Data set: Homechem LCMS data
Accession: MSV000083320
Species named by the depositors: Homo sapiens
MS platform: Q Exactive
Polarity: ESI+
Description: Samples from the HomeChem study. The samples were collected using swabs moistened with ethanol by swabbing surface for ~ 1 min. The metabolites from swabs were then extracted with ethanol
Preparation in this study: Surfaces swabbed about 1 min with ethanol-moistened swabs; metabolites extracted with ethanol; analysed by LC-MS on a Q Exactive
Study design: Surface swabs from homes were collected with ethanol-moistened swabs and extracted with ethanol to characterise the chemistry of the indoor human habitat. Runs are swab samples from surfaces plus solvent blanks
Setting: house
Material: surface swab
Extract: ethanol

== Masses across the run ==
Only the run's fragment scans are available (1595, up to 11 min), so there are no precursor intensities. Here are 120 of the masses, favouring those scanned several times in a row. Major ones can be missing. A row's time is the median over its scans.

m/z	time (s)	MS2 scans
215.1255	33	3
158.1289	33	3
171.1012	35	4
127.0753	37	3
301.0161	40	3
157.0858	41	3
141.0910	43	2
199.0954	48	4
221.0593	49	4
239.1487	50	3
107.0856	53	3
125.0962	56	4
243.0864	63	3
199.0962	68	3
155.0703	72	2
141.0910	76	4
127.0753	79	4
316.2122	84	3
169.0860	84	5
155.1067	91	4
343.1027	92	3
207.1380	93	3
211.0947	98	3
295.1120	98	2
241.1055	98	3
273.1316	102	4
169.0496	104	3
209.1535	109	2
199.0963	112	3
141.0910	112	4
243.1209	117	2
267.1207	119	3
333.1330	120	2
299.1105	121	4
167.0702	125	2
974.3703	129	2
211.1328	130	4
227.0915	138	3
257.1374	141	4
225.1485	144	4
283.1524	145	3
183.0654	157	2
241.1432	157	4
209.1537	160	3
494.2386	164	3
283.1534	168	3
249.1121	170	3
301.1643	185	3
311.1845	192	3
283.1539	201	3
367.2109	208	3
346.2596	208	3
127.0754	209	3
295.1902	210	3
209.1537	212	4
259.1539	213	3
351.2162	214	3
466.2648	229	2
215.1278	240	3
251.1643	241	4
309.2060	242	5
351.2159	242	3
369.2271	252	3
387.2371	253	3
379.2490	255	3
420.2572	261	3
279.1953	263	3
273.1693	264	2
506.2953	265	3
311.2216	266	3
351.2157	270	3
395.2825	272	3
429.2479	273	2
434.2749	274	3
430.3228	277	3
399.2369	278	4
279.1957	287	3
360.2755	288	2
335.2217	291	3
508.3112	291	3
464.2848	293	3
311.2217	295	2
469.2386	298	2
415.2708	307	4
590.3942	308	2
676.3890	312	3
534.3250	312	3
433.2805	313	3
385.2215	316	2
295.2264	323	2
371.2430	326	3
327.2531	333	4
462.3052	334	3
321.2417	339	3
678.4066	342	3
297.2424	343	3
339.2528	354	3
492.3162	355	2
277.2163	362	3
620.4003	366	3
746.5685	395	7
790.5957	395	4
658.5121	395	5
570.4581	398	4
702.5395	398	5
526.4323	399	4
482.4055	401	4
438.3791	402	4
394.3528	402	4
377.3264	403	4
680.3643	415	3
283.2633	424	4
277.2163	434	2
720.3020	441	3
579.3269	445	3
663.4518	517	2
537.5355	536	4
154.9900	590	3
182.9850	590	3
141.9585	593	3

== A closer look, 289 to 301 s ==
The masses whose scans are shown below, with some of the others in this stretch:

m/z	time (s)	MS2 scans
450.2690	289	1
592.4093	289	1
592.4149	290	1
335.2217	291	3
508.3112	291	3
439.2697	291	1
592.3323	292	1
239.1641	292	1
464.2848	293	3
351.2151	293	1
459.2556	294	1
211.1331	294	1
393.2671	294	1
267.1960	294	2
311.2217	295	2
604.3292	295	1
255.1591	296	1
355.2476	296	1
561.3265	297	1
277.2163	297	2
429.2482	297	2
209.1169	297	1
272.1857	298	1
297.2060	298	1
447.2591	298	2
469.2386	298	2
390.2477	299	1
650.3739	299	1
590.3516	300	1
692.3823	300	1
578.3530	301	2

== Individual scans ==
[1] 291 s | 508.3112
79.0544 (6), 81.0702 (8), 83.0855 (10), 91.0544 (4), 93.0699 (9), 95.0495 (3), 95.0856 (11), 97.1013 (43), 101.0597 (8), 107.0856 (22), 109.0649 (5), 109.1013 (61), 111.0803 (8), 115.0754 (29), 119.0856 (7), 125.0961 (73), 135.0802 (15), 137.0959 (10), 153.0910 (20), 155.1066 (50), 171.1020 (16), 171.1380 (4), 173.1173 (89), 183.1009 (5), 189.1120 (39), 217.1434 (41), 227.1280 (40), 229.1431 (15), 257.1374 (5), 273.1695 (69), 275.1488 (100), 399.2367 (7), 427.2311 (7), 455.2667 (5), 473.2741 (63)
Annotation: Ion C24H46NO10+, likely [M+NH4]+ of C24H42O10; structure open.
Assigned peaks: 473.2741 C24H41O9+ (H2O + NH3 lost); 427.2311 C22H35O8+; 399.2367 C21H35O7+; 275.1488 C13H23O6+; 273.1695 C14H25O5+; 257.1374 C13H21O5+; 229.1431 C12H21O4+; 227.1280 C12H19O4+; 217.1434 C11H21O4+; 189.1120 C9H17O4+; 183.1009 C10H15O3+; 173.1173 C9H17O3+; 171.1020 C9H15O3+; 155.1066 C9H15O2+; 153.0910 C9H13O2+; 137.0959 C9H13O+; 119.0856 C9H11+; 115.0754 C6H11O2+; 111.0803 C7H11O+; 109.1013 C8H13+; 109.0649 C7H9O+; 107.0856 C8H11+; 101.0597 C5H9O2+; 97.1013 C7H13+; 95.0856 C7H11+; 93.0699 C7H9+; 83.0855 C6H11+; 81.0702 C6H9+; 79.0544 C6H7+

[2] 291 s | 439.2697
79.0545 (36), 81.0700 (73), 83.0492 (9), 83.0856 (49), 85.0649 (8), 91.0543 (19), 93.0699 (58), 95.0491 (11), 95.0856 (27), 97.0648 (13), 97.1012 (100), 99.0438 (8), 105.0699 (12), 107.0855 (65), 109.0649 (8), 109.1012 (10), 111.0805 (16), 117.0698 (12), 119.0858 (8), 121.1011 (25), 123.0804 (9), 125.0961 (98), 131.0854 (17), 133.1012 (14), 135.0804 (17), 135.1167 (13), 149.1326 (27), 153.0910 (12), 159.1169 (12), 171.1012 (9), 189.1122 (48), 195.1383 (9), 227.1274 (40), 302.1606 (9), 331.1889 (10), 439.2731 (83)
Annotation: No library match. Candidate ion formulas, none certain: C24H39O7+ 0.76. If C24H39O7+: fragments: 227.1274 C12H19O4+, 195.1383 C12H19O2+, 189.1122 C9H17O4+, 171.1012 C9H15O3+, 159.1169 C12H15+, 153.0910 C9H13O2+, 149.1326 C11H17+, 135.1167 C10H15+, 133.1012 C10H13+, 131.0854 C10H11+, 119.0858 C9H11+, 117.0698 C9H9+, 111.0805 C7H11O+, 109.1012 C8H13+, 109.0649 C7H9O+, 107.0855 C8H11+, 105.0699 C8H9+, 99.0438 C5H7O2+, 97.1012 C7H13+, 97.0648 C6H9O+, 95.0856 C7H11+, 95.0491 C6H7O+, 93.0699 C7H9+, 91.0543 C7H7+, 85.0649 C5H9O+, 83.0856 C6H11+, 83.0492 C5H7O+, 81.0700 C6H9+, 79.0545 C6H7+.

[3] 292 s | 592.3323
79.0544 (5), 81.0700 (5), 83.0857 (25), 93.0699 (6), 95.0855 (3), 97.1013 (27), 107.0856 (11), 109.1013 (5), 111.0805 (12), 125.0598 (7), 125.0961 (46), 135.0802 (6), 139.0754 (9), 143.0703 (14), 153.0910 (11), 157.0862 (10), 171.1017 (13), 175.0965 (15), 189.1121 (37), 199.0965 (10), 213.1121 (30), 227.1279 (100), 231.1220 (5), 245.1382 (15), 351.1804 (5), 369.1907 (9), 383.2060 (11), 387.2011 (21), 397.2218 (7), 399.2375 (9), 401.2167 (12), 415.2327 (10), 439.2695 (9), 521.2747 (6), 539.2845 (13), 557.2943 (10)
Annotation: Best ion formula, uncertain: C28H50NO12+.
Assigned peaks: 557.2943 C28H45O11+ (H2O + NH3 lost); 539.2845 C28H43O10+ (2 H2O + NH3 lost); 521.2747 C28H41O9+; 439.2695 C24H39O7+; 415.2327 C21H35O8+; 401.2167 C20H33O8+; 399.2375 C21H35O7+; 397.2218 C21H33O7+; 387.2011 C19H31O8+; 383.2060 C20H31O7+; 369.1907 C19H29O7+; 245.1382 C12H21O5+; 231.1220 C11H19O5+; 227.1279 C12H19O4+; 213.1121 C11H17O4+; 199.0965 C10H15O4+; 189.1121 C9H17O4+; 175.0965 C8H15O4+; 171.1017 C9H15O3+; 157.0862 C8H13O3+; 153.0910 C9H13O2+; 143.0703 C7H11O3+; 139.0754 C8H11O2+; 125.0598 C7H9O2+; 111.0805 C7H11O+; 109.1013 C8H13+; 107.0856 C8H11+; 97.1013 C7H13+; 93.0699 C7H9+; 83.0857 C6H11+; 81.0700 C6H9+; 79.0544 C6H7+

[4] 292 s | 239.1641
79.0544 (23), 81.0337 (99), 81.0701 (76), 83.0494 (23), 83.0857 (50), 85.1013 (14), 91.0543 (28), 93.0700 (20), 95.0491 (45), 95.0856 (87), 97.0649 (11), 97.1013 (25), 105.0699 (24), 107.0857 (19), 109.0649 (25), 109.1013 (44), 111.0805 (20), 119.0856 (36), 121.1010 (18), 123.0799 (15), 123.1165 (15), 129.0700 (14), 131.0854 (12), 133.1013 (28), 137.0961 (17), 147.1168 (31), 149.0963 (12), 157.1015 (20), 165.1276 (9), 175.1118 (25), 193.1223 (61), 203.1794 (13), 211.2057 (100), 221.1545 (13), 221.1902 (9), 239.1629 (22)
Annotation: Ion C14H23O3+, likely [M+H]+ of C14H22O3; structure open.
Assigned peaks: 239.1629 precursor; 221.1545 C14H21O2+ (H2O lost); 193.1223 C12H17O2+ (C2H6O lost); 175.1118 C12H15O+; 165.1276 C11H17O+ (C3H6O2 lost); 157.1015 C12H13+; 149.0963 C10H13O+ (C4H10O2 lost); 147.1168 C11H15+ (C3H8O3 lost); 137.0961 C9H13O+; 133.1013 C10H13+; 131.0854 C10H11+; 129.0700 C10H9+; 123.1165 C9H15+; 119.0856 C9H11+; 111.0805 C7H11O+; 109.1013 C8H13+; 109.0649 C7H9O+; 107.0857 C8H11+; 105.0699 C8H9+; 97.1013 C7H13+; 97.0649 C6H9O+; 95.0856 C7H11+; 95.0491 C6H7O+; 93.0700 C7H9+; 91.0543 C7H7+; 85.1013 C6H13+; 83.0857 C6H11+; 83.0494 C5H7O+; 81.0701 C6H9+; 81.0337 C5H5O+; 79.0544 C6H7+
Structure candidates for C14H22O3 [M+H]+, most likely first: 0.13 CCOC(=O)CCCCCCCc1ccco1 (in silico); 0.03 ethyl 7-(2-oxocyclopent-3-en-1-yl)heptanoate, CCOC(=O)CCCCCCC1CC=CC1=O; 0.84 something else

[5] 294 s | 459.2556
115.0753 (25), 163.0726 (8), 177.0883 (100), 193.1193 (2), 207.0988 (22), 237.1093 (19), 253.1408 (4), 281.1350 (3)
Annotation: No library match. Candidate ion formulas, none certain: C21H40NaO9+ 0.36. By mass alone: 115.0753 C6H11O2+.

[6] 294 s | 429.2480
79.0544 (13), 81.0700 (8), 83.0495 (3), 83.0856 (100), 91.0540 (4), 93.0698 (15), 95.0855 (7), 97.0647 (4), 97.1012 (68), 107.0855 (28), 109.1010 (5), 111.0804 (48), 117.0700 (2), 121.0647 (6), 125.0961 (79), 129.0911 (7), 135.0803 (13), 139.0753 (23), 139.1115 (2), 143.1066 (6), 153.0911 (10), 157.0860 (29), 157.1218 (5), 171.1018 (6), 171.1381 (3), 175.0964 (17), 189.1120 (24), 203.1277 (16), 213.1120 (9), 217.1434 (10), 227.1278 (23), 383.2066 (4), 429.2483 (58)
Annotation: Best ion formula, uncertain: C22H37O8+.
Assigned peaks: 429.2483 precursor; 227.1278 C12H19O4+; 217.1434 C11H21O4+; 213.1120 C11H17O4+; 203.1277 C10H19O4+; 189.1120 C9H17O4+; 175.0964 C8H15O4+; 171.1018 C9H15O3+; 157.1218 C9H17O2+; 157.0860 C8H13O3+; 153.0911 C9H13O2+; 143.1066 C8H15O2+; 139.0753 C8H11O2+; 129.0911 C7H13O2+; 121.0647 C8H9O+; 111.0804 C7H11O+; 109.1010 C8H13+; 107.0855 C8H11+; 97.1012 C7H13+; 95.0855 C7H11+; 93.0698 C7H9+; 83.0856 C6H11+; 81.0700 C6H9+; 79.0544 C6H7+

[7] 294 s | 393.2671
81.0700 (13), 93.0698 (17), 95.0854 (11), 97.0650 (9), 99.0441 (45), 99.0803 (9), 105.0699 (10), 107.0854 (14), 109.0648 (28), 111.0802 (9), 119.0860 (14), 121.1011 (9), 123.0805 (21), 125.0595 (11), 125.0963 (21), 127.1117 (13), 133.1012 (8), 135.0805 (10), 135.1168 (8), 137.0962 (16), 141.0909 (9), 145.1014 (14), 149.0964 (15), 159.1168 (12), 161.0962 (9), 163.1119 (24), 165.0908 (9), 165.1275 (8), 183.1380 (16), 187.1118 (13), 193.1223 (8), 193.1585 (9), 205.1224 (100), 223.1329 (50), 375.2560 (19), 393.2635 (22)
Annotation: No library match. Candidate ion formulas, none certain: C20H41O5S+ 0.54. The first would be C20H40O5S as [M+H]+. If C20H41O5S+: fragments: 375.2560 C20H39O4S+, 205.1224 C13H17O2+, 193.1585 C13H21O+, 193.1223 C12H17O2+, 187.1118 C13H15O+, 183.1380 C11H19O2+, 165.1275 C11H17O+, 165.0908 C10H13O2+, 163.1119 C11H15O+, 161.0962 C11H13O+, 159.1168 C12H15+, 149.0964 C10H13O+, 145.1014 C11H13+, 141.0909 C8H13O2+, 137.0962 C9H13O+, 135.1168 C10H15+, 133.1012 C10H13+, 127.1117 C8H15O+, 125.0595 C7H9O2+, 119.0860 C9H11+, 111.0802 C7H11O+, 109.0648 C7H9O+, 107.0854 C8H11+, 105.0699 C8H9+, 99.0803 C6H11O+, 99.0441 C5H7O2+, 97.0650 C6H9O+, 95.0854 C7H11+, 93.0698 C7H9+, 81.0700 C6H9+. Precursor loses H2O to 375.2560.

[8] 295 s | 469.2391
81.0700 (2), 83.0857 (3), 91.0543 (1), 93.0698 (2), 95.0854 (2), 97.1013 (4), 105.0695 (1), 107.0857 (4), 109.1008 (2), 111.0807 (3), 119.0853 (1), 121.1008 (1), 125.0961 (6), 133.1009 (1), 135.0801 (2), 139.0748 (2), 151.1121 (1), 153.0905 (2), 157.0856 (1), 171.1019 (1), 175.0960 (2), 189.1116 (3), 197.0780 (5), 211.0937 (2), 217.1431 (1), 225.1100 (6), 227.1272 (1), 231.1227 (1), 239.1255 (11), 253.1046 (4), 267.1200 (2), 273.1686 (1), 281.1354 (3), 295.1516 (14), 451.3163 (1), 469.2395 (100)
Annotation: Ion C22H38NaO9+, likely [M+Na]+ of C22H38O9; structure open.
Assigned peaks: 469.2395 precursor; 295.1516 C14H24NaO5+; 281.1354 C13H22NaO5+; 267.1200 C12H20NaO5+; 253.1046 C11H18NaO5+; 239.1255 C11H20NaO4+; 231.1227 C11H19O5+; 227.1272 C12H19O4+; 225.1100 C10H18NaO4+; 217.1431 C11H21O4+; 211.0937 C9H16NaO4+; 197.0780 C8H14NaO4+; 189.1116 C9H17O4+; 175.0960 C8H15O4+; 171.1019 C9H15O3+; 157.0856 C8H13O3+; 153.0905 C9H13O2+; 151.1121 C10H15O+; 139.0748 C8H11O2+; 133.1009 C10H13+; 119.0853 C9H11+; 111.0807 C7H11O+; 109.1008 C8H13+; 107.0857 C8H11+; 105.0695 C8H9+; 97.1013 C7H13+; 95.0854 C7H11+; 93.0698 C7H9+; 91.0543 C7H7+; 83.0857 C6H11+; 81.0700 C6H9+

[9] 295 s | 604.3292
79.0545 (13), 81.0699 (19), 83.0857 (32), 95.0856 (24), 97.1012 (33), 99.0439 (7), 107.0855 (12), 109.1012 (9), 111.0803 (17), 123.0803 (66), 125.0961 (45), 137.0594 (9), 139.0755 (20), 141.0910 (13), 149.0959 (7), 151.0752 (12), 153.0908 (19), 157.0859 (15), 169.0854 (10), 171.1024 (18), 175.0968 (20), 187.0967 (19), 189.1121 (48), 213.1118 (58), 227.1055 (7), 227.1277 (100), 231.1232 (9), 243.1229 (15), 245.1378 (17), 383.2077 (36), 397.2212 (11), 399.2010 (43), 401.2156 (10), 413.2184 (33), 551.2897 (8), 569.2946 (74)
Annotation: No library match. No confident formula. By mass alone: 157.0859 C8H13O3+, 149.0959 C10H13O+, 141.0910 C8H13O2+, 111.0803 C7H11O+, 109.1012 C8H13+, 107.0855 C8H11+, 99.0439 C5H7O2+, 97.1012 C7H13+, 95.0856 C7H11+, 83.0857 C6H11+, 81.0699 C6H9+, 79.0545 C6H7+.

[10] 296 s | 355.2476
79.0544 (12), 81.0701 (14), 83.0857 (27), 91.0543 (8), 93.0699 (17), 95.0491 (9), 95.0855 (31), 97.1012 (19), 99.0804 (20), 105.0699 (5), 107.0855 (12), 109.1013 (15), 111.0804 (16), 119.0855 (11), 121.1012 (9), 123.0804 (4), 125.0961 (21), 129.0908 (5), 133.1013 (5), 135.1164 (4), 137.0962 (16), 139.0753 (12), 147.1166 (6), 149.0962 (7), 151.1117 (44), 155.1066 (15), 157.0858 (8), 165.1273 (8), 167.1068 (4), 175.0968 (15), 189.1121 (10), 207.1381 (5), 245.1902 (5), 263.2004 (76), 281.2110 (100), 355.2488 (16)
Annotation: Ion C20H35O5+, likely [M+H]+ of C20H34O5; structure open.
Assigned peaks: 355.2488 precursor; 281.2110 C17H29O3+ (C3H6O2 lost); 263.2004 C17H27O2+ (C3H8O3 lost); 245.1902 C17H25O+; 207.1381 C13H19O2+; 189.1121 C9H17O4+; 175.0968 C8H15O4+; 167.1068 C10H15O2+; 165.1273 C11H17O+; 157.0858 C8H13O3+; 155.1066 C9H15O2+; 151.1117 C10H15O+; 149.0962 C10H13O+; 147.1166 C11H15+; 139.0753 C8H11O2+; 137.0962 C9H13O+; 133.1013 C10H13+; 129.0908 C7H13O2+; 119.0855 C9H11+; 111.0804 C7H11O+; 109.1013 C8H13+; 107.0855 C8H11+; 105.0699 C8H9+; 99.0804 C6H11O+; 97.1012 C7H13+; 95.0855 C7H11+; 95.0491 C6H7O+; 93.0699 C7H9+; 91.0543 C7H7+; 83.0857 C6H11+; 81.0701 C6H9+; 79.0544 C6H7+

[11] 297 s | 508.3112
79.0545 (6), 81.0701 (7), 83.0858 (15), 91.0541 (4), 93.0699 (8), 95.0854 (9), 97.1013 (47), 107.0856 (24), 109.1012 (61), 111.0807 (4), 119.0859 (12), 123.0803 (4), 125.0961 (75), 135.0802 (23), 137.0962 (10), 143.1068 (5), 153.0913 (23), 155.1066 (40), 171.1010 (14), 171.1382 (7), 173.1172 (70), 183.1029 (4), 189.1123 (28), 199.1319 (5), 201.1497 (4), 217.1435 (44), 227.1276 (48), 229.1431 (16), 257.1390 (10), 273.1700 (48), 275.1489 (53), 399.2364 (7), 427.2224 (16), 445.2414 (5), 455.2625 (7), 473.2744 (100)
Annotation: Ion C24H46NO10+, likely [M+NH4]+ of C24H42O10; structure open.
Assigned peaks: 473.2744 C24H41O9+ (H2O + NH3 lost); 455.2625 C24H39O8+ (2 H2O + NH3 lost); 399.2364 C21H35O7+; 275.1489 C13H23O6+; 273.1700 C14H25O5+; 257.1390 C13H21O5+; 229.1431 C12H21O4+; 227.1276 C12H19O4+; 217.1435 C11H21O4+; 199.1319 C11H19O3+; 189.1123 C9H17O4+; 173.1172 C9H17O3+; 171.1382 C10H19O2+; 171.1010 C9H15O3+; 155.1066 C9H15O2+; 153.0913 C9H13O2+; 143.1068 C8H15O2+; 137.0962 C9H13O+; 119.0859 C9H11+; 109.1012 C8H13+; 107.0856 C8H11+; 97.1013 C7H13+; 95.0854 C7H11+; 93.0699 C7H9+; 91.0541 C7H7+; 83.0858 C6H11+; 81.0701 C6H9+; 79.0545 C6H7+

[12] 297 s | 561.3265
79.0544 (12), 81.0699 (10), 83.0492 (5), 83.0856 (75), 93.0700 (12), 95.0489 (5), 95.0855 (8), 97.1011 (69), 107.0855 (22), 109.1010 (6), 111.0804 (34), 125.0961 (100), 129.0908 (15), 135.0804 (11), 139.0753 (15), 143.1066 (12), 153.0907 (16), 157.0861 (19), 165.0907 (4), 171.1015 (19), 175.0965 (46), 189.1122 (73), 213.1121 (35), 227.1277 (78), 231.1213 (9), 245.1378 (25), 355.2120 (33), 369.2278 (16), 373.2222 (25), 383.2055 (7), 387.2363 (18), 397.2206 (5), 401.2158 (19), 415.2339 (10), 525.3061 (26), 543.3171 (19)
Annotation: Best ion formula, uncertain: C28H49O11+.
Assigned peaks: 543.3171 C28H47O10+ (H2O lost); 525.3061 C28H45O9+ (2 H2O lost); 415.2339 C21H35O8+; 401.2158 C20H33O8+; 397.2206 C21H33O7+; 387.2363 C20H35O7+; 383.2055 C20H31O7+; 373.2222 C19H33O7+; 369.2278 C20H33O6+; 355.2120 C19H31O6+; 245.1378 C12H21O5+; 227.1277 C12H19O4+; 213.1121 C11H17O4+; 189.1122 C9H17O4+; 175.0965 C8H15O4+; 171.1015 C9H15O3+; 165.0907 C10H13O2+; 157.0861 C8H13O3+; 153.0907 C9H13O2+; 143.1066 C8H15O2+; 139.0753 C8H11O2+; 129.0908 C7H13O2+; 111.0804 C7H11O+; 109.1010 C8H13+; 107.0855 C8H11+; 97.1011 C7H13+; 95.0855 C7H11+; 95.0489 C6H7O+; 93.0700 C7H9+; 83.0856 C6H11+; 83.0492 C5H7O+; 81.0699 C6H9+; 79.0544 C6H7+

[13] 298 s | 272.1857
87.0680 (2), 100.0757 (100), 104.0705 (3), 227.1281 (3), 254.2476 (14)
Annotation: Best ion formula, uncertain: C14H26NO4+.
Assigned peaks: 100.0757 C5H10NO+

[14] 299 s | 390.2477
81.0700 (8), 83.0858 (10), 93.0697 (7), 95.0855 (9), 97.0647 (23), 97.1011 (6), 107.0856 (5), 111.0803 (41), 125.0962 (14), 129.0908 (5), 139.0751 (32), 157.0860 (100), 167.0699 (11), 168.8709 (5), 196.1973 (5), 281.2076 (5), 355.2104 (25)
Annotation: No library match. Candidate ion formulas, none certain: C19H36NO7+ 0.59. If C19H36NO7+: fragment formulas: 355.2104 C19H31O6+, 167.0699 C9H11O3+, 157.0860 C8H13O3+, 139.0751 C8H11O2+, 129.0908 C7H13O2+, 111.0803 C7H11O+, 107.0856 C8H11+, 97.1011 C7H13+, 97.0647 C6H9O+, 95.0855 C7H11+, 93.0697 C7H9+, 83.0858 C6H11+, 81.0700 C6H9+. Precursor loses H2O + NH3 to 355.2104.

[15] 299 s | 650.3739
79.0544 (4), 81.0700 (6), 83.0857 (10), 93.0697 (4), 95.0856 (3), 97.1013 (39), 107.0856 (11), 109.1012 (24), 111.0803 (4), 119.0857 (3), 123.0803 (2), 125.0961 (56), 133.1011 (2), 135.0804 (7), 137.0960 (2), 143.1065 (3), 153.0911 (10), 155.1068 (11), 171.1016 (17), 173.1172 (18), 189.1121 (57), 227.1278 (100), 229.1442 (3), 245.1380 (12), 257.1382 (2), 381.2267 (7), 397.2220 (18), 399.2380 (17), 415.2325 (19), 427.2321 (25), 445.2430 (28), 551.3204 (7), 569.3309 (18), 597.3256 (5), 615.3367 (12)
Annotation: Best ion formula, uncertain: C31H56NO13+.
Assigned peaks: 615.3367 C31H51O12+ (H2O + NH3 lost); 597.3256 C31H49O11+ (2 H2O + NH3 lost); 569.3309 C30H49O10+; 551.3204 C30H47O9+; 445.2430 C22H37O9+; 427.2321 C22H35O8+; 415.2325 C21H35O8+; 399.2380 C21H35O7+; 397.2220 C21H33O7+; 381.2267 C21H33O6+; 245.1380 C12H21O5+; 227.1278 C12H19O4+; 189.1121 C9H17O4+; 173.1172 C9H17O3+; 171.1016 C9H15O3+; 155.1068 C9H15O2+; 153.0911 C9H13O2+; 109.1012 C8H13+; 107.0856 C8H11+; 97.1013 C7H13+; 83.0857 C6H11+; 81.0700 C6H9+; 79.0544 C6H7+

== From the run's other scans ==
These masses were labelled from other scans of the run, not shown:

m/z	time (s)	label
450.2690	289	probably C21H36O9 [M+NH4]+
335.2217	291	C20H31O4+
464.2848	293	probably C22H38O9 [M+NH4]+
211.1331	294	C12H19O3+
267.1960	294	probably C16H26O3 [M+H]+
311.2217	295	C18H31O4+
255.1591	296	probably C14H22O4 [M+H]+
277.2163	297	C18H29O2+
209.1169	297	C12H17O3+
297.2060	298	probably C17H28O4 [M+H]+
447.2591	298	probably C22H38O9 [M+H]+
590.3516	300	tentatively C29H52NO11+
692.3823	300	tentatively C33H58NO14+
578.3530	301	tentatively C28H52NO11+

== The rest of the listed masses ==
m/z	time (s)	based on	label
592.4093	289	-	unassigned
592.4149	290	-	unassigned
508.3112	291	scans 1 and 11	probably C24H42O10 [M+NH4]+
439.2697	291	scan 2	unassigned
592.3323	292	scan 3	tentatively C28H50NO12+
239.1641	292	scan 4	probably C14H22O3 [M+H]+
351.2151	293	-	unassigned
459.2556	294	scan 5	unassigned
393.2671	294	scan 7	unassigned
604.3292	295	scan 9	unassigned
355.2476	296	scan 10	probably C20H34O5 [M+H]+
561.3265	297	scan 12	tentatively C28H49O11+
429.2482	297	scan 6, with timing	probably [M+H-H2O]+ of the molecule that gives 447.2591 (C22H38O9)
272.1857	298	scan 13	tentatively C14H26NO4+
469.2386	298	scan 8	probably C22H38O9 [M+Na]+
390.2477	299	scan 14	unassigned
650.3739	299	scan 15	tentatively C31H56NO13+

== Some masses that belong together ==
- At 298 s, 2 masses probably come from one molecule, C22H38O9: 447.2591 [M+H]+ and 429.2482 [M+H-H2O]+.